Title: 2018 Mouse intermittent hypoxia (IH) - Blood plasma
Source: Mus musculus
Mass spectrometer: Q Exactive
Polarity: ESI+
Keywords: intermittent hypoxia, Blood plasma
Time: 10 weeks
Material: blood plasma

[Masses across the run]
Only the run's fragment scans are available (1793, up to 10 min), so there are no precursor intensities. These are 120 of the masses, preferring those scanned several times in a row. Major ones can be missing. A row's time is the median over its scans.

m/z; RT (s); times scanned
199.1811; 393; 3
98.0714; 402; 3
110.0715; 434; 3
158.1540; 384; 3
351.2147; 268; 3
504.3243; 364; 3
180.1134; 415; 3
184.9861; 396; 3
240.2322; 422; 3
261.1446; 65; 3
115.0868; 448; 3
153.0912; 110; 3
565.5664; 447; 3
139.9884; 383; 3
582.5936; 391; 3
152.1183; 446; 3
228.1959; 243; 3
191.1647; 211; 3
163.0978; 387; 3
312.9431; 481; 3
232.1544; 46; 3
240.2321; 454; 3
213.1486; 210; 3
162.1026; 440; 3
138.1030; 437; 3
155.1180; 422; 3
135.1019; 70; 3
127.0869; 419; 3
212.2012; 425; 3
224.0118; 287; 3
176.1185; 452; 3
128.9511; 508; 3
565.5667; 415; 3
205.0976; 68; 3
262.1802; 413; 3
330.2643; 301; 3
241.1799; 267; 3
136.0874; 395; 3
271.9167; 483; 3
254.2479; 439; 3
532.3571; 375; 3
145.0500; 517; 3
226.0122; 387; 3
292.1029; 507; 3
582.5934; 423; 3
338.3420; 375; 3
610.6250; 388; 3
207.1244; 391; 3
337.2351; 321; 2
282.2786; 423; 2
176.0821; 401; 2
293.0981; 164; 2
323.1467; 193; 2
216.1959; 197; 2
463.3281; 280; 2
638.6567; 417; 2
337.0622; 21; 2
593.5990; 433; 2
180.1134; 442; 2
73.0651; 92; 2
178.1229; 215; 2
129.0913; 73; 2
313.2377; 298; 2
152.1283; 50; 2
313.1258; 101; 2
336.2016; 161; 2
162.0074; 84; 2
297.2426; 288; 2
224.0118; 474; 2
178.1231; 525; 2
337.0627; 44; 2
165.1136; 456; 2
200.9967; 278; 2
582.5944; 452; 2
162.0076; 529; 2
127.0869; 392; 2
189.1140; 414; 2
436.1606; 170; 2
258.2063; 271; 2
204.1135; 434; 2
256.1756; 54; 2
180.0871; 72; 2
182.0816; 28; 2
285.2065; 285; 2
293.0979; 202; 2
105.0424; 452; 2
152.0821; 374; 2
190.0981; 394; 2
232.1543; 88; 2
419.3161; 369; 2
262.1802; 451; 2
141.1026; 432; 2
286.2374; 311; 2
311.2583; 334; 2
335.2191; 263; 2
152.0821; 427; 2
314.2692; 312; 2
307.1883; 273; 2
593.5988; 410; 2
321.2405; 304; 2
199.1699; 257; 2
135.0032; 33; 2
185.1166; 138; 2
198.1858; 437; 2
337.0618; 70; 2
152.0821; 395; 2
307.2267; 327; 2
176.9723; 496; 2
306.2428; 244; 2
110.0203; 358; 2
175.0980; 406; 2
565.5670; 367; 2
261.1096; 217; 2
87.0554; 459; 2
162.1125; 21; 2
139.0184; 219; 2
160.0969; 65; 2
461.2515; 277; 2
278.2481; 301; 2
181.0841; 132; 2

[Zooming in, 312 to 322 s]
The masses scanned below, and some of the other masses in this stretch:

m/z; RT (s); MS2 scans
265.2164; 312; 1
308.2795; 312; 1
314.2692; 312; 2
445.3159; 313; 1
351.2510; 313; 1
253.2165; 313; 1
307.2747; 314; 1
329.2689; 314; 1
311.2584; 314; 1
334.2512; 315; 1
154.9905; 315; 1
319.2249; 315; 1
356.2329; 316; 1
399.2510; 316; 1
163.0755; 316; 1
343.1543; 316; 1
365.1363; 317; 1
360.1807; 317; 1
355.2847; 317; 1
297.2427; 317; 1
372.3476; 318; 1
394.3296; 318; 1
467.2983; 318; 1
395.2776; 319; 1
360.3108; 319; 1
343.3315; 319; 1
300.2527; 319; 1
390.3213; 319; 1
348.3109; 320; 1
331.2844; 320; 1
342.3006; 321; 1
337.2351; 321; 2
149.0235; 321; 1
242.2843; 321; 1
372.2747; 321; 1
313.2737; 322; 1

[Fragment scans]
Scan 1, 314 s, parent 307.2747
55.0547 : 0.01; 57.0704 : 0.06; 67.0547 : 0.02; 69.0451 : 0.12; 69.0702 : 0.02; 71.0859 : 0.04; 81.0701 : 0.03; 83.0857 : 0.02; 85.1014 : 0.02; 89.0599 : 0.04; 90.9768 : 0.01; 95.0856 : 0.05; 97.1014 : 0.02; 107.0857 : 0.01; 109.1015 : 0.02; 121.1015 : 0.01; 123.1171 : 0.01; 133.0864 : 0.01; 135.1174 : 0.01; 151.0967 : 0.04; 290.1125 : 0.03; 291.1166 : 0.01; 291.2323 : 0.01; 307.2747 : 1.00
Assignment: Ion formula probably C19H35N2O+.
Fragment ions:
  m/z 55.0547 C4H7+
  m/z 57.0704 C4H9+
  m/z 67.0547 C5H7+
  m/z 69.0451 C3H5N2+
  m/z 69.0702 C5H9+
  m/z 71.0859 C5H11+
  m/z 81.0701 C6H9+
  m/z 83.0857 C6H11+
  m/z 85.1014 C6H13+
  m/z 95.0856 C7H11+
  m/z 97.1014 C7H13+
  m/z 107.0857 C8H11+
  m/z 109.1015 C8H13+ loss of C11H22N2O
  m/z 121.1015 C9H13+ loss of C10H22N2O
  m/z 123.1171 C9H15+ loss of C10H20N2O
  m/z 135.1174 C10H15+ loss of C9H20N2O
  m/z 307.2747 C19H35N2O+ (precursor)

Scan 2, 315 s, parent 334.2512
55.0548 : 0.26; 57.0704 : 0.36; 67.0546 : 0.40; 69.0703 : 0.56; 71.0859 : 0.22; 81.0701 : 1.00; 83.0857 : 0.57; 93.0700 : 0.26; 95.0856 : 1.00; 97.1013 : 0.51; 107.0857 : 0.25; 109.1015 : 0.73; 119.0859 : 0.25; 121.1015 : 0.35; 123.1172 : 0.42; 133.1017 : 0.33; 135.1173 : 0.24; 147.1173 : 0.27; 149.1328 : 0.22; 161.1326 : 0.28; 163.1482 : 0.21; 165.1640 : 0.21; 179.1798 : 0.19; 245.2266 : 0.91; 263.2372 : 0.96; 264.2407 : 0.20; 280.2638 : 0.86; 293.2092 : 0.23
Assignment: Low-mass fragments fit 165.1640 C12H21+, 163.1482 C12H19+, 161.1326 C12H17+, 149.1328 C11H17+, 147.1173 C11H15+, 135.1173 C10H15+, 133.1017 C10H13+, 123.1172 C9H15+, 121.1015 C9H13+, 119.0859 C9H11+, 109.1015 C8H13+, 107.0857 C8H11+, 97.1013 C7H13+, 95.0856 C7H11+, 93.0700 C7H9+, 83.0857 C6H11+, 81.0701 C6H9+, 71.0859 C5H11+, 69.0703 C5H9+, 67.0546 C5H7+, 57.0704 C4H9+, 55.0548 C4H7+. No confident formula. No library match.

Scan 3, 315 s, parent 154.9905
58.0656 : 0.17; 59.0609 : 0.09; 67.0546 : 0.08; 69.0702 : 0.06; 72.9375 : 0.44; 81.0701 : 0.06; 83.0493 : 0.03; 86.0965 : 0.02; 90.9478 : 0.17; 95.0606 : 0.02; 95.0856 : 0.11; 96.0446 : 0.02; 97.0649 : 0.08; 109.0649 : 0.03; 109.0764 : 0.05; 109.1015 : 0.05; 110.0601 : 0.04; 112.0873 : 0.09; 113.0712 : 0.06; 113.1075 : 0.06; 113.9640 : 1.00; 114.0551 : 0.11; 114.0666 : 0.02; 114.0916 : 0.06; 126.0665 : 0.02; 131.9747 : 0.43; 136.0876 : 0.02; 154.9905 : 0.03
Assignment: Reads as iron adduct ion (FeC4H7N2O+).

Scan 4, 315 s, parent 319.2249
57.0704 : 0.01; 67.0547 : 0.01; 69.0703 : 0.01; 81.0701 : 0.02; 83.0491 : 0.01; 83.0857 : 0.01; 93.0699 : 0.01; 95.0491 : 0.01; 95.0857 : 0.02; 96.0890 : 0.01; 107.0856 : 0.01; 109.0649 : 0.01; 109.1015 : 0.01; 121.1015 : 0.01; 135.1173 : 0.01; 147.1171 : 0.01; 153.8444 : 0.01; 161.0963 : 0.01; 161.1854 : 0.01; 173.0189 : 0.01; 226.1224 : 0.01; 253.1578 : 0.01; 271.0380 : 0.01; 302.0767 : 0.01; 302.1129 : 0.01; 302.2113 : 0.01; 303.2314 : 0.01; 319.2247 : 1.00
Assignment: Ion formula C18H32NaO3+; adduct and structure open. This ion alone may not settle the call.
Fragment ions:
  m/z 57.0704 C4H9+
  m/z 67.0547 C5H7+
  m/z 69.0703 C5H9+
  m/z 81.0701 C6H9+
  m/z 83.0491 C5H7O+
  m/z 83.0857 C6H11+
  m/z 93.0699 C7H9+
  m/z 95.0491 C6H7O+
  m/z 95.0857 C7H11+
  m/z 107.0856 C8H11+
  m/z 109.0649 C7H9O+
  m/z 109.1015 C8H13+
  m/z 121.1015 C9H13+ loss of C9H19NaO3
  m/z 135.1173 C10H15+ loss of C8H17NaO3
  m/z 147.1171 C11H15+
  m/z 161.0963 C11H13O+
  m/z 319.2247 C18H32NaO3+ (precursor)

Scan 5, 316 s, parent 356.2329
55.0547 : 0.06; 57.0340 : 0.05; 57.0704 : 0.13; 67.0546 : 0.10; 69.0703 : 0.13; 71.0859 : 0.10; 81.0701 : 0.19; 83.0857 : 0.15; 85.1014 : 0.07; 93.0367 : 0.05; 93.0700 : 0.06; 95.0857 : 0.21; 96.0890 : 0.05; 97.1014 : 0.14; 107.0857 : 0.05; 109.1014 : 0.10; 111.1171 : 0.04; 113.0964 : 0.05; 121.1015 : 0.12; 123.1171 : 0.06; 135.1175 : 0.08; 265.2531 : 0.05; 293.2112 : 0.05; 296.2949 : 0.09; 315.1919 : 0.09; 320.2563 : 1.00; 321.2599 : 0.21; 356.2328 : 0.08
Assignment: Neutral losses: HCl to 320.2563. Low-mass fragments fit 135.1175 C10H15+, 123.1171 C9H15+, 121.1015 C9H13+, 109.1014 C8H13+, 97.1014 C7H13+, 95.0857 C7H11+, 93.0700 C7H9+, 85.1014 C6H13+, 83.0857 C6H11+, 81.0701 C6H9+, 71.0859 C5H11+, 69.0703 C5H9+, 67.0546 C5H7+, 57.0704 C4H9+, 55.0547 C4H7+. No confident formula. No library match.

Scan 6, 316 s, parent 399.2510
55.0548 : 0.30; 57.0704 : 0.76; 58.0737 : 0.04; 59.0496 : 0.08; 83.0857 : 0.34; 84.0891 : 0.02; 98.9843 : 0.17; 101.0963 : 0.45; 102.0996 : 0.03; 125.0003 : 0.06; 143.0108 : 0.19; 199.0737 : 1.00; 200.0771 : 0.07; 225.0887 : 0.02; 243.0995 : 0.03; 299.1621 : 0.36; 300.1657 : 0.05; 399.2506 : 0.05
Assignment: Tri(butoxyethyl)phosphate, CCCCOCCOP(=O)(OCCOCCCC)OCCOCCCC; C18H39O7P, [M+H]+. No standard was run. Class: Organic phosphoric acids and derivatives.
Fragment ions:
  m/z 55.0548 C4H7+
  m/z 57.0704 C4H9+
  m/z 59.0496 C3H7O+
  m/z 83.0857 C6H11+
  m/z 98.9843 H4O4P+
  m/z 101.0963 C6H13O+
  m/z 125.0003 C2H6O4P+
  m/z 143.0108 C2H8O5P+
  m/z 199.0737 C6H16O5P+
  m/z 299.1621 C12H28O6P+ loss of C6H12O
  m/z 399.2506 C18H40O7P+ (precursor)
Ranked candidates for C18H39O7P [M+H]+:
  Tri(butoxyethyl)phosphate, CCCCOCCOP(=O)(OCCOCCCC)OCCOCCCC, p=97%
  other, p=3%

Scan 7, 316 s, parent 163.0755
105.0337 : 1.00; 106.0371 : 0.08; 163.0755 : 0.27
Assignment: Ion formula C10H11O2+; adduct and structure open. Possibly formed in the source.
Fragment ions:
  m/z 105.0337 C7H5O+ loss of C3H6O
  m/z 163.0755 C10H11O2+ (precursor)

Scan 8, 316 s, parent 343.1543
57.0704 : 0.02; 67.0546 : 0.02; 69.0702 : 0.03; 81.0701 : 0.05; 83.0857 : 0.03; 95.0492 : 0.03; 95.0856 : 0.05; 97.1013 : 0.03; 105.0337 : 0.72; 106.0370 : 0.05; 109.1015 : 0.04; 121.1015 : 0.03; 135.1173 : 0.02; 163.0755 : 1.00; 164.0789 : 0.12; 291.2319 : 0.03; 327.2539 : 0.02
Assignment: Tentatively Di(propylene glycol) dibenzoate, CC(COCC(C)OC(=O)c1ccccc1)OC(=O)c1ccccc1 (C20H22O5, [M+H]+). Class: Benzene and substituted derivatives.
Fragment ions:
  m/z 81.0701 C6H9+
  m/z 95.0856 C7H11+
  m/z 105.0337 C7H5O+
  m/z 163.0755 C10H11O2+ loss of C10H12O3
Ranked candidates for C20H22O5 [M+H]+:
  Di(propylene glycol) dibenzoate, CC(COCC(C)OC(=O)c1ccccc1)OC(=O)c1ccccc1, p=59%
  2-(2-benzoyloxypropoxy)propyl benzoate, CC(COC(=O)c1ccccc1)OCC(C)OC(=O)c1ccccc1, p=11%
  3-(3-benzoyloxypropoxy)propyl benzoate, O=C(OCCCOCCCOC(=O)c1ccccc1)c1ccccc1, p=10%
  2-(1-benzoyloxypropan-2-yloxy)propyl benzoate, CC(COC(=O)c1ccccc1)OC(C)COC(=O)c1ccccc1, p=9%
  other, p=11%

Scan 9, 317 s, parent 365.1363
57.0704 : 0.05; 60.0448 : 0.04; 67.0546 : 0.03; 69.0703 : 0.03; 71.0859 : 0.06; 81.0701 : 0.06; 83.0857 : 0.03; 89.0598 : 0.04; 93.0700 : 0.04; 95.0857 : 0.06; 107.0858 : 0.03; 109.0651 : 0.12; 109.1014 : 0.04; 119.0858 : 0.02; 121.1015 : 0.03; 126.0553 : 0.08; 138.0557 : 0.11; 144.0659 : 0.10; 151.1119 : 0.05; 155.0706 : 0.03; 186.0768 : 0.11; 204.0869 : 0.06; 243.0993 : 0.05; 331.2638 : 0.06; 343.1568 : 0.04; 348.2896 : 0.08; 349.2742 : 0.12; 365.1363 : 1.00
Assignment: Appears at about the same time as scan 8, and together they fit one molecule, C20H22O5, as [M+H]+ there and [M+Na]+ here. Without that clue: Low-mass fragments fit 155.0706 C8H11O3+, 151.1119 C10H15O+, 144.0659 C6H10NO3+, 138.0557 C7H8NO2+, 126.0553 C6H8NO2+, 121.1015 C9H13+, 119.0858 C9H11+, 109.1014 C8H13+, 109.0651 C7H9O+, 107.0858 C8H11+, 95.0857 C7H11+, 93.0700 C7H9+, 89.0598 C4H9O2+, 83.0857 C6H11+, 81.0701 C6H9+, 71.0859 C5H11+, 69.0703 C5H9+, 67.0546 C5H7+, 60.0448 C2H6NO+, 57.0704 C4H9+. Possible markers: 89.0598 (polyethylene glycol unit). No confident formula. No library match.

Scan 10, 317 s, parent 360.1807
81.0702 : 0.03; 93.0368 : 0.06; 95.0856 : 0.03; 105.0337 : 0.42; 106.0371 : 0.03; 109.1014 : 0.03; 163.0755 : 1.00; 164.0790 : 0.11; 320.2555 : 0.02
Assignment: Appears at about the same time as scan 8, and the two masses fit one molecule, C20H22O5, as [M+H]+ there and [M+NH4]+ here. Tentatively Di(propylene glycol) dibenzoate, CC(COCC(C)OC(=O)c1ccccc1)OC(=O)c1ccccc1 (C20H22O5, [M+NH4]+). Class: Benzene and substituted derivatives.
Fragment ions:
  m/z 105.0337 C7H5O+
  m/z 163.0755 C10H11O2+ loss of C10H15NO3
Ranked candidates for C20H22O5 [M+NH4]+:
  Di(propylene glycol) dibenzoate, CC(COCC(C)OC(=O)c1ccccc1)OC(=O)c1ccccc1, p=62%
  2-(2-benzoyloxypropoxy)propyl benzoate, CC(COC(=O)c1ccccc1)OCC(C)OC(=O)c1ccccc1, p=14%
  2-(1-benzoyloxypropan-2-yloxy)propyl benzoate, CC(COC(=O)c1ccccc1)OC(C)COC(=O)c1ccccc1, p=6%
  3-(3-benzoyloxypropoxy)propyl benzoate, O=C(OCCCOCCCOC(=O)c1ccccc1)c1ccccc1, p=4%
  other, p=14%

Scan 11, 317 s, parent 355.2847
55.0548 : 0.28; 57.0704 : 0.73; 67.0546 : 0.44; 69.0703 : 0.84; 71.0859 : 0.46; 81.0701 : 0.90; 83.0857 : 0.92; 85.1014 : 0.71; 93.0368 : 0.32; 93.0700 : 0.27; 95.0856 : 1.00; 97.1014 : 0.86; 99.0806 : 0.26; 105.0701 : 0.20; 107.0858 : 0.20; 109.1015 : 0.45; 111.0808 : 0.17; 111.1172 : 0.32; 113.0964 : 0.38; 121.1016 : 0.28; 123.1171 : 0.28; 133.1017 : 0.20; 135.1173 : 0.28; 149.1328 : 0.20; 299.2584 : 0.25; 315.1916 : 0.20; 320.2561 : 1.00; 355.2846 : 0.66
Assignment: Ion formula C21H39O4+; adduct and structure open.
Fragment ions:
  m/z 55.0548 C4H7+
  m/z 57.0704 C4H9+
  m/z 67.0546 C5H7+
  m/z 69.0703 C5H9+
  m/z 71.0859 C5H11+
  m/z 81.0701 C6H9+
  m/z 83.0857 C6H11+
  m/z 85.1014 C6H13+
  m/z 93.0700 C7H9+
  m/z 95.0856 C7H11+
  m/z 97.1014 C7H13+
  m/z 99.0806 C6H11O+
  m/z 105.0701 C8H9+
  m/z 107.0858 C8H11+
  m/z 109.1015 C8H13+
  m/z 111.0808 C7H11O+
  m/z 111.1172 C8H15+
  m/z 113.0964 C7H13O+
  m/z 121.1016 C9H13+
  m/z 123.1171 C9H15+
  m/z 133.1017 C10H13+
  m/z 135.1173 C10H15+
  m/z 149.1328 C11H17+
  m/z 299.2584 C18H35O3+ loss of C3H4O
  m/z 355.2846 C21H39O4+ (precursor)

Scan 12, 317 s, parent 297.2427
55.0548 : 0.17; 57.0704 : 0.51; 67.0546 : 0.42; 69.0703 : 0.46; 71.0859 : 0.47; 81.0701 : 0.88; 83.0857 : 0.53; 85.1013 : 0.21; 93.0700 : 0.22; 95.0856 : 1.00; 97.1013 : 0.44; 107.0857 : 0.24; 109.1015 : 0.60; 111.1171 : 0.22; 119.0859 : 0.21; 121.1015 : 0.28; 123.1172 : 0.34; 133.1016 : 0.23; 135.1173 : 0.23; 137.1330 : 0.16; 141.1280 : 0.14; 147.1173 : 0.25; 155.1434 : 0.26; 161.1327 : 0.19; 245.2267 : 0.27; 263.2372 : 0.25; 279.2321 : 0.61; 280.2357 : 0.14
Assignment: Ion formula C18H33O3+; adduct and structure open.
Fragment ions:
  m/z 55.0548 C4H7+
  m/z 57.0704 C4H9+
  m/z 67.0546 C5H7+
  m/z 69.0703 C5H9+
  m/z 71.0859 C5H11+
  m/z 81.0701 C6H9+
  m/z 83.0857 C6H11+
  m/z 85.1013 C6H13+
  m/z 93.0700 C7H9+
  m/z 95.0856 C7H11+
  m/z 97.1013 C7H13+
  m/z 107.0857 C8H11+ loss of C10H22O3
  m/z 109.1015 C8H13+ loss of C10H20O3
  m/z 111.1171 C8H15+ loss of C10H18O3
  m/z 119.0859 C9H11+
  m/z 121.1015 C9H13+ loss of C9H20O3
  m/z 123.1172 C9H15+ loss of C9H18O3
  m/z 133.1016 C10H13+
  m/z 135.1173 C10H15+ loss of C8H18O3
  m/z 137.1330 C10H17+ loss of C8H16O3
  m/z 141.1280 C9H17O+ loss of C9H16O2
  m/z 147.1173 C11H15+
  m/z 155.1434 C10H19O+ loss of C8H14O2
  m/z 161.1327 C12H17+
  m/z 279.2321 C18H31O2+ loss of H2O

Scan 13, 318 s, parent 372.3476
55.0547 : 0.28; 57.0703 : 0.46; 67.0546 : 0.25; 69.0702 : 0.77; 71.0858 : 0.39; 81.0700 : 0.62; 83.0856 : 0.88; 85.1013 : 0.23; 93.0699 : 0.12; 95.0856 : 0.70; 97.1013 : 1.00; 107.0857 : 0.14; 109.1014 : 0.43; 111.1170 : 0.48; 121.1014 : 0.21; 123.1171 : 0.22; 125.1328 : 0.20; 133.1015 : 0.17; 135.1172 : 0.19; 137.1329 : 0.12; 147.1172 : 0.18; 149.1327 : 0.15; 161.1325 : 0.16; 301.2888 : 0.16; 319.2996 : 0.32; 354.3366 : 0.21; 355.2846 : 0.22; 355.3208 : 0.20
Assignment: Ion formula C22H46NO3+; adduct and structure open.
Fragment ions:
  m/z 55.0547 C4H7+
  m/z 57.0703 C4H9+
  m/z 67.0546 C5H7+
  m/z 69.0702 C5H9+
  m/z 71.0858 C5H11+
  m/z 81.0700 C6H9+
  m/z 83.0856 C6H11+
  m/z 85.1013 C6H13+
  m/z 93.0699 C7H9+
  m/z 95.0856 C7H11+
  m/z 97.1013 C7H13+
  m/z 107.0857 C8H11+
  m/z 109.1014 C8H13+
  m/z 111.1170 C8H15+
  m/z 121.1014 C9H13+
  m/z 123.1171 C9H15+
  m/z 125.1328 C9H17+
  m/z 133.1015 C10H13+
  m/z 135.1172 C10H15+
  m/z 137.1329 C10H17+
  m/z 147.1172 C11H15+
  m/z 149.1327 C11H17+
  m/z 161.1325 C12H17+
  m/z 301.2888 C22H37+
  m/z 319.2996 C22H39O+ loss of 2 H2O + NH3
  m/z 354.3366 C22H44NO2+ loss of H2O
  m/z 355.3208 C22H43O3+ loss of NH3

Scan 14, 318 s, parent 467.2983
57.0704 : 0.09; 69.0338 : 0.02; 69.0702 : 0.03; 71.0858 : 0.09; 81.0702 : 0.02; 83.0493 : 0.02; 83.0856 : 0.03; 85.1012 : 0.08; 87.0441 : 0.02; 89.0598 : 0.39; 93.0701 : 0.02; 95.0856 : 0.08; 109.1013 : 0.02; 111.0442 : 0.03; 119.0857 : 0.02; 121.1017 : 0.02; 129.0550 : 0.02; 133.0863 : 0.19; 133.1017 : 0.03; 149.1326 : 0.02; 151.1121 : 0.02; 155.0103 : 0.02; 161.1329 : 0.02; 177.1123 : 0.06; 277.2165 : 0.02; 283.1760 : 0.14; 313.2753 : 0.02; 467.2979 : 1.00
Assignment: Low-mass fragments fit 161.1329 C12H17+, 151.1121 C10H15O+, 133.1017 C10H13+, 133.0863 C6H13O3+, 129.0550 C6H9O3+, 121.1017 C9H13+, 111.0442 C6H7O2+, 109.1013 C8H13+, 95.0856 C7H11+, 93.0701 C7H9+, 89.0598 C4H9O2+, 85.1012 C6H13+, 83.0856 C6H11+, 83.0493 C5H7O+, 81.0702 C6H9+, 71.0858 C5H11+, 69.0702 C5H9+, 69.0338 C4H5O+, 57.0704 C4H9+. Possible markers: 133.0863 (polyethylene glycol unit), 89.0598 (polyethylene glycol unit). Ranked ion formulas (unconfirmed): C24H44NaO7+ 0.23. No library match.

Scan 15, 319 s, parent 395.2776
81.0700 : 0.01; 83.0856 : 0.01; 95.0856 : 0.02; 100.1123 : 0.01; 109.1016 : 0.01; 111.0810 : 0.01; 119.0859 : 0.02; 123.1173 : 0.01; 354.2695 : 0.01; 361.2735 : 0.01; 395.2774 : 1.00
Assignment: Ion formula probably C21H40NaO5+. This ion alone may not settle the call.
Fragment ions:
  m/z 81.0700 C6H9+
  m/z 83.0856 C6H11+
  m/z 95.0856 C7H11+
  m/z 109.1016 C8H13+
  m/z 111.0810 C7H11O+
  m/z 119.0859 C9H11+
  m/z 123.1173 C9H15+
  m/z 395.2774 C21H40NaO5+ (precursor)

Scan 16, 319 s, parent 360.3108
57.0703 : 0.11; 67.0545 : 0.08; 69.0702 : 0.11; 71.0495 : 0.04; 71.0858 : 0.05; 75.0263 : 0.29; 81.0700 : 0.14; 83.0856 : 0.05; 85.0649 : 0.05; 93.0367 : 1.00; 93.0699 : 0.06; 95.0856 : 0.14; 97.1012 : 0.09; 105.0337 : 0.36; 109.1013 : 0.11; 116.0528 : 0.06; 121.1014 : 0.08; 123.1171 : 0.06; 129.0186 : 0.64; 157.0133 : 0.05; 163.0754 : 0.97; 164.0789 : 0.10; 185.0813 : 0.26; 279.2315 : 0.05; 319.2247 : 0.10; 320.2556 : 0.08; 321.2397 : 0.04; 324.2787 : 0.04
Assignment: Ion C20H42NO4+, likely [M+NH4]+ of C20H38O4; structure open.

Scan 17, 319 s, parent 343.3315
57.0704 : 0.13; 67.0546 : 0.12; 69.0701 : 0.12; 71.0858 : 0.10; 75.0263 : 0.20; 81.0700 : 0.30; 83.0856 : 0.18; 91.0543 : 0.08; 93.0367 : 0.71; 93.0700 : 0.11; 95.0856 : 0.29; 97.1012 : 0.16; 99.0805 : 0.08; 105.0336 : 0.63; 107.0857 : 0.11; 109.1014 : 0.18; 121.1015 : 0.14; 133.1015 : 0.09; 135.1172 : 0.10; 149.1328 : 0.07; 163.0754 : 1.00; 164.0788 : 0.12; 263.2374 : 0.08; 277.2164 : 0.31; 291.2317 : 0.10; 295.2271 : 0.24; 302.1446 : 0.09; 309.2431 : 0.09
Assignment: Ion formula probably C20H43N2O2+. This ion alone may not settle the call.

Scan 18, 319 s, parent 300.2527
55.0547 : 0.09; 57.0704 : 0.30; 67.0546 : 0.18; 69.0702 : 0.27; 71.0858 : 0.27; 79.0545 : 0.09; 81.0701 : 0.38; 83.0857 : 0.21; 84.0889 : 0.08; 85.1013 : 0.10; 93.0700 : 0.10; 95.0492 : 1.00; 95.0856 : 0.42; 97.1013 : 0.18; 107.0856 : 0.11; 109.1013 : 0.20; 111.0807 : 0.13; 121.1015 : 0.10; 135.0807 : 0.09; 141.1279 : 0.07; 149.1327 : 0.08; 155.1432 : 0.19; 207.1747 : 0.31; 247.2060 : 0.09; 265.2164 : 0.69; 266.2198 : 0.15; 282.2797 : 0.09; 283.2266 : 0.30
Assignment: Ion formula probably C17H34NO3+.
Fragment ions:
  m/z 55.0547 C4H7+
  m/z 57.0704 C4H9+
  m/z 67.0546 C5H7+
  m/z 69.0702 C5H9+
  m/z 71.0858 C5H11+
  m/z 79.0545 C6H7+
  m/z 81.0701 C6H9+
  m/z 83.0857 C6H11+
  m/z 85.1013 C6H13+
  m/z 93.0700 C7H9+
  m/z 95.0492 C6H7O+
  m/z 95.0856 C7H11+
  m/z 97.1013 C7H13+
  m/z 107.0856 C8H11+
  m/z 109.1013 C8H13+ loss of C9H21NO3
  m/z 111.0807 C7H11O+ loss of C10H23NO2
  m/z 121.1015 C9H13+
  m/z 135.0807 C9H11O+
  m/z 141.1279 C9H17O+ loss of C8H17NO2
  m/z 149.1327 C11H17+
  m/z 155.1432 C10H19O+ loss of C7H15NO2
  m/z 207.1747 C14H23O+
  m/z 247.2060 C17H27O+ loss of 2 H2O + NH3
  m/z 265.2164 C17H29O2+ loss of H2O + NH3
  m/z 283.2266 C17H31O3+ loss of NH3

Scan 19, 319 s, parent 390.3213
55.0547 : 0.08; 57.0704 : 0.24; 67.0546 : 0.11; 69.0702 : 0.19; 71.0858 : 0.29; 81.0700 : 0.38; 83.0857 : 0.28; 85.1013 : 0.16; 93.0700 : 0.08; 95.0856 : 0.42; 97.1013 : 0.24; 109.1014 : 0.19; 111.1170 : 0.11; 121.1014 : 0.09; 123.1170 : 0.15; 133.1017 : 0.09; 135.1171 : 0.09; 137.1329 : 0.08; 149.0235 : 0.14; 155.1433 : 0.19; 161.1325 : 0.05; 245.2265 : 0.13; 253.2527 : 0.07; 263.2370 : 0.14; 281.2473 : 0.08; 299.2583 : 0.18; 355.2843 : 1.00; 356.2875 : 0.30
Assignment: Probably MG 18:1;O, C21H40O5, as [M+NH4]+.
Fragment ions:
  m/z 55.0547 C4H7+
  m/z 57.0704 C4H9+
  m/z 67.0546 C5H7+
  m/z 69.0702 C5H9+
  m/z 71.0858 C5H11+
  m/z 81.0700 C6H9+
  m/z 83.0857 C6H11+
  m/z 85.1013 C6H13+
  m/z 93.0700 C7H9+
  m/z 95.0856 C7H11+
  m/z 97.1013 C7H13+
  m/z 109.1014 C8H13+
  m/z 111.1170 C8H15+
  m/z 121.1014 C9H13+
  m/z 123.1170 C9H15+
  m/z 133.1017 C10H13+
  m/z 135.1171 C10H15+
  m/z 137.1329 C10H17+
  m/z 155.1433 C10H19O+
  m/z 161.1325 C12H17+
  m/z 245.2265 C18H29+
  m/z 253.2527 C17H33O+ loss of C4H11NO4
  m/z 263.2370 C18H31O+
  m/z 281.2473 C18H33O2+
  m/z 299.2583 C18H35O3+ loss of C3H9NO2
  m/z 355.2843 C21H39O4+ loss of H2O + NH3

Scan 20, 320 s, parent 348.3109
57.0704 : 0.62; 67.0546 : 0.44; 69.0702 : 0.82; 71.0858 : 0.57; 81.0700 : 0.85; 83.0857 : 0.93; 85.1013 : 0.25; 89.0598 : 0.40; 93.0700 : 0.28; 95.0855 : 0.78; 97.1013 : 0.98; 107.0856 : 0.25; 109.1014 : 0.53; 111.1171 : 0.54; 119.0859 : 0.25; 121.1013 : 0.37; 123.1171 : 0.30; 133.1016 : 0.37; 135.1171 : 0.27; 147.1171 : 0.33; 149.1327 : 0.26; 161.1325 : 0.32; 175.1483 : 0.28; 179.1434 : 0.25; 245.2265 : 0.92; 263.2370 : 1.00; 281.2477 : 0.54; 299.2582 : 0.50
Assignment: Ion C19H42NO4+, likely [M+NH4]+ of C19H38O4; structure open. Class: Fatty Acyls.
Fragment ions:
  m/z 57.0704 C4H9+
  m/z 67.0546 C5H7+
  m/z 69.0702 C5H9+
  m/z 71.0858 C5H11+
  m/z 81.0700 C6H9+
  m/z 83.0857 C6H11+
  m/z 85.1013 C6H13+
  m/z 93.0700 C7H9+
  m/z 95.0855 C7H11+
  m/z 97.1013 C7H13+
  m/z 107.0856 C8H11+
  m/z 109.1014 C8H13+
  m/z 111.1171 C8H15+
  m/z 119.0859 C9H11+
  m/z 121.1013 C9H13+
  m/z 123.1171 C9H15+
  m/z 133.1016 C10H13+
  m/z 135.1171 C10H15+
  m/z 147.1171 C11H15+
  m/z 149.1327 C11H17+
  m/z 161.1325 C12H17+
  m/z 175.1483 C13H19+
  m/z 179.1434 C12H19O+
  m/z 245.2265 C18H29+
  m/z 263.2370 C18H31O+
  m/z 281.2477 C18H33O2+
  m/z 299.2582 C18H35O3+
Ranked candidates for C19H38O4 [M+NH4]+:
  9-hydroxy-10-methoxyoctadecanoic acid, CCCCCCCCC(OC)C(O)CCCCCCCC(=O)O, p=23%
  methyl 9,18-dihydroxyoctadecanoate, COC(=O)CCCCCCCC(O)CCCCCCCCCO, p=8%
  10-hydroxy-9-methoxyoctadecanoic acid, CCCCCCCCC(O)C(CCCCCCCC(=O)O)OC, p=7%
  methyl 10,18-dihydroxyoctadecanoate, COC(=O)CCCCCCCCC(O)CCCCCCCCO, p=4%
  other, p=58%

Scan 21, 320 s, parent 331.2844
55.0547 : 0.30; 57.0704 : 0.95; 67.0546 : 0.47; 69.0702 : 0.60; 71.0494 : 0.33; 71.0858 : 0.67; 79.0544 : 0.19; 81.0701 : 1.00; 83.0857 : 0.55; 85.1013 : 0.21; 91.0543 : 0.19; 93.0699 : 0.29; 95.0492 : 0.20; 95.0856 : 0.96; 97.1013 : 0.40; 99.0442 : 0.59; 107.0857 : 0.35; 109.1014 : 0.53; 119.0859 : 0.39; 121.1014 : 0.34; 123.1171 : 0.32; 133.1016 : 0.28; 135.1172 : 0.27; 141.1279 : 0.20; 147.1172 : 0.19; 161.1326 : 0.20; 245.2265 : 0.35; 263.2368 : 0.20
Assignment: Comes out with scan 20, and the two masses fit one molecule, C19H38O4, as [M+NH4]+ there and [M+H]+ here. That would make the ion C19H39O4+.
Fragment ions:
  m/z 55.0547 C4H7+
  m/z 57.0704 C4H9+
  m/z 67.0546 C5H7+
  m/z 69.0702 C5H9+
  m/z 71.0494 C4H7O+
  m/z 71.0858 C5H11+
  m/z 79.0544 C6H7+
  m/z 81.0701 C6H9+
  m/z 83.0857 C6H11+
  m/z 85.1013 C6H13+
  m/z 91.0543 C7H7+
  m/z 93.0699 C7H9+
  m/z 95.0492 C6H7O+
  m/z 95.0856 C7H11+
  m/z 97.1013 C7H13+
  m/z 99.0442 C5H7O2+
  m/z 107.0857 C8H11+
  m/z 109.1014 C8H13+
  m/z 119.0859 C9H11+
  m/z 121.1014 C9H13+
  m/z 123.1171 C9H15+
  m/z 133.1016 C10H13+
  m/z 135.1172 C10H15+
  m/z 141.1279 C9H17O+ loss of C10H22O3
  m/z 147.1172 C11H15+
  m/z 161.1326 C12H17+
  m/z 245.2265 C18H29+
  m/z 263.2368 C18H31O+

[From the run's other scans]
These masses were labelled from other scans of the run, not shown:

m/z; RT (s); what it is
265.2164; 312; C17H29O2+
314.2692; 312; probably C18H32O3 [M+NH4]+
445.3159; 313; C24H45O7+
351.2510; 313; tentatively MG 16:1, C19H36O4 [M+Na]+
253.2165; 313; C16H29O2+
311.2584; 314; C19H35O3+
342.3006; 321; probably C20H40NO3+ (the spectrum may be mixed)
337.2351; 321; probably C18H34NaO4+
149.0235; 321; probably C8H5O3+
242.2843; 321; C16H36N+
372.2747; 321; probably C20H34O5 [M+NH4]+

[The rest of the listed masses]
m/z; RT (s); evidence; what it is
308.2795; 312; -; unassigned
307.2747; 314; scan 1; tentatively C19H35N2O+
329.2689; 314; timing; probably [M+H]+ of the molecule that gives 351.2510 (tentatively MG 16:1)
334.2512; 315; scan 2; unassigned
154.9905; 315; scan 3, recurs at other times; probably an iron adduct ion (perhaps background, or a peak's tail)
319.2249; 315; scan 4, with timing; probably [M+Na]+ of the molecule that gives 314.2692 (C18H32O3)
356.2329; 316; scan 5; unassigned
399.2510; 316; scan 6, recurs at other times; Tri(butoxyethyl)phosphate, C18H39O7P [M+H]+, usually a lab contaminant (perhaps background, or a peak's tail)
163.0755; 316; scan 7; C10H11O2+
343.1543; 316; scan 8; tentatively Di(propylene glycol) dibenzoate, C20H22O5 [M+H]+, usually a lab contaminant
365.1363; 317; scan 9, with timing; probably [M+Na]+ of the molecule that gives 343.1543 (tentatively Di(propylene glycol) dibenzoate), usually a lab contaminant
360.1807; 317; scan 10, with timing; probably [M+NH4]+ of the molecule that gives 343.1543 (tentatively Di(propylene glycol) dibenzoate), usually a lab contaminant
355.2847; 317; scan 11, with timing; probably [M+H-H2O]+ of the molecule that gives 390.3213 (likely MG 18:1;O)
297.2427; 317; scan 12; C18H33O3+
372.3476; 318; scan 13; C22H46NO3+
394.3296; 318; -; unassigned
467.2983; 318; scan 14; unassigned
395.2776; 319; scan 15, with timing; probably [M+Na]+ of the molecule that gives 390.3213 (likely MG 18:1;O)
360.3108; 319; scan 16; probably C20H38O4 [M+NH4]+
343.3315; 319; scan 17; tentatively C20H43N2O2+
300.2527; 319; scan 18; tentatively C17H34NO3+
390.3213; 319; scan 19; likely MG 18:1;O, C21H40O5 [M+NH4]+
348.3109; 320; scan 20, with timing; probably [M+NH4]+ of the molecule that gives 331.2844 (C19H38O4)
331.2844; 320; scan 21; probably C19H38O4 [M+H]+
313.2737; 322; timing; probably [M+H-H2O]+ of the molecule that gives 331.2844 (C19H38O4)

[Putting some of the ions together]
- At 312 s, 2 masses probably come from one molecule, C18H32O3: 314.2692 [M+NH4]+ and 319.2249 [M+Na]+.
- At 313 s, 2 masses probably come from one molecule, tentatively MG 16:1 (C19H36O4): 351.2510 [M+Na]+ and 329.2689 [M+H]+.
- At 316 s, 3 masses probably come from one molecule, tentatively Di(propylene glycol) dibenzoate (C20H22O5), usually a lab contaminant: 343.1543 [M+H]+, 365.1363 [M+Na]+ and 360.1807 [M+NH4]+.
- At 319 s, 3 masses probably come from one molecule, likely MG 18:1;O (C21H40O5): 390.3213 [M+NH4]+, 395.2776 [M+Na]+ and 355.2847 [M+H-H2O]+.
- At 320 s, 3 masses probably come from one molecule, C19H38O4: 331.2844 [M+H]+, 348.3109 [M+NH4]+ and 313.2737 [M+H-H2O]+.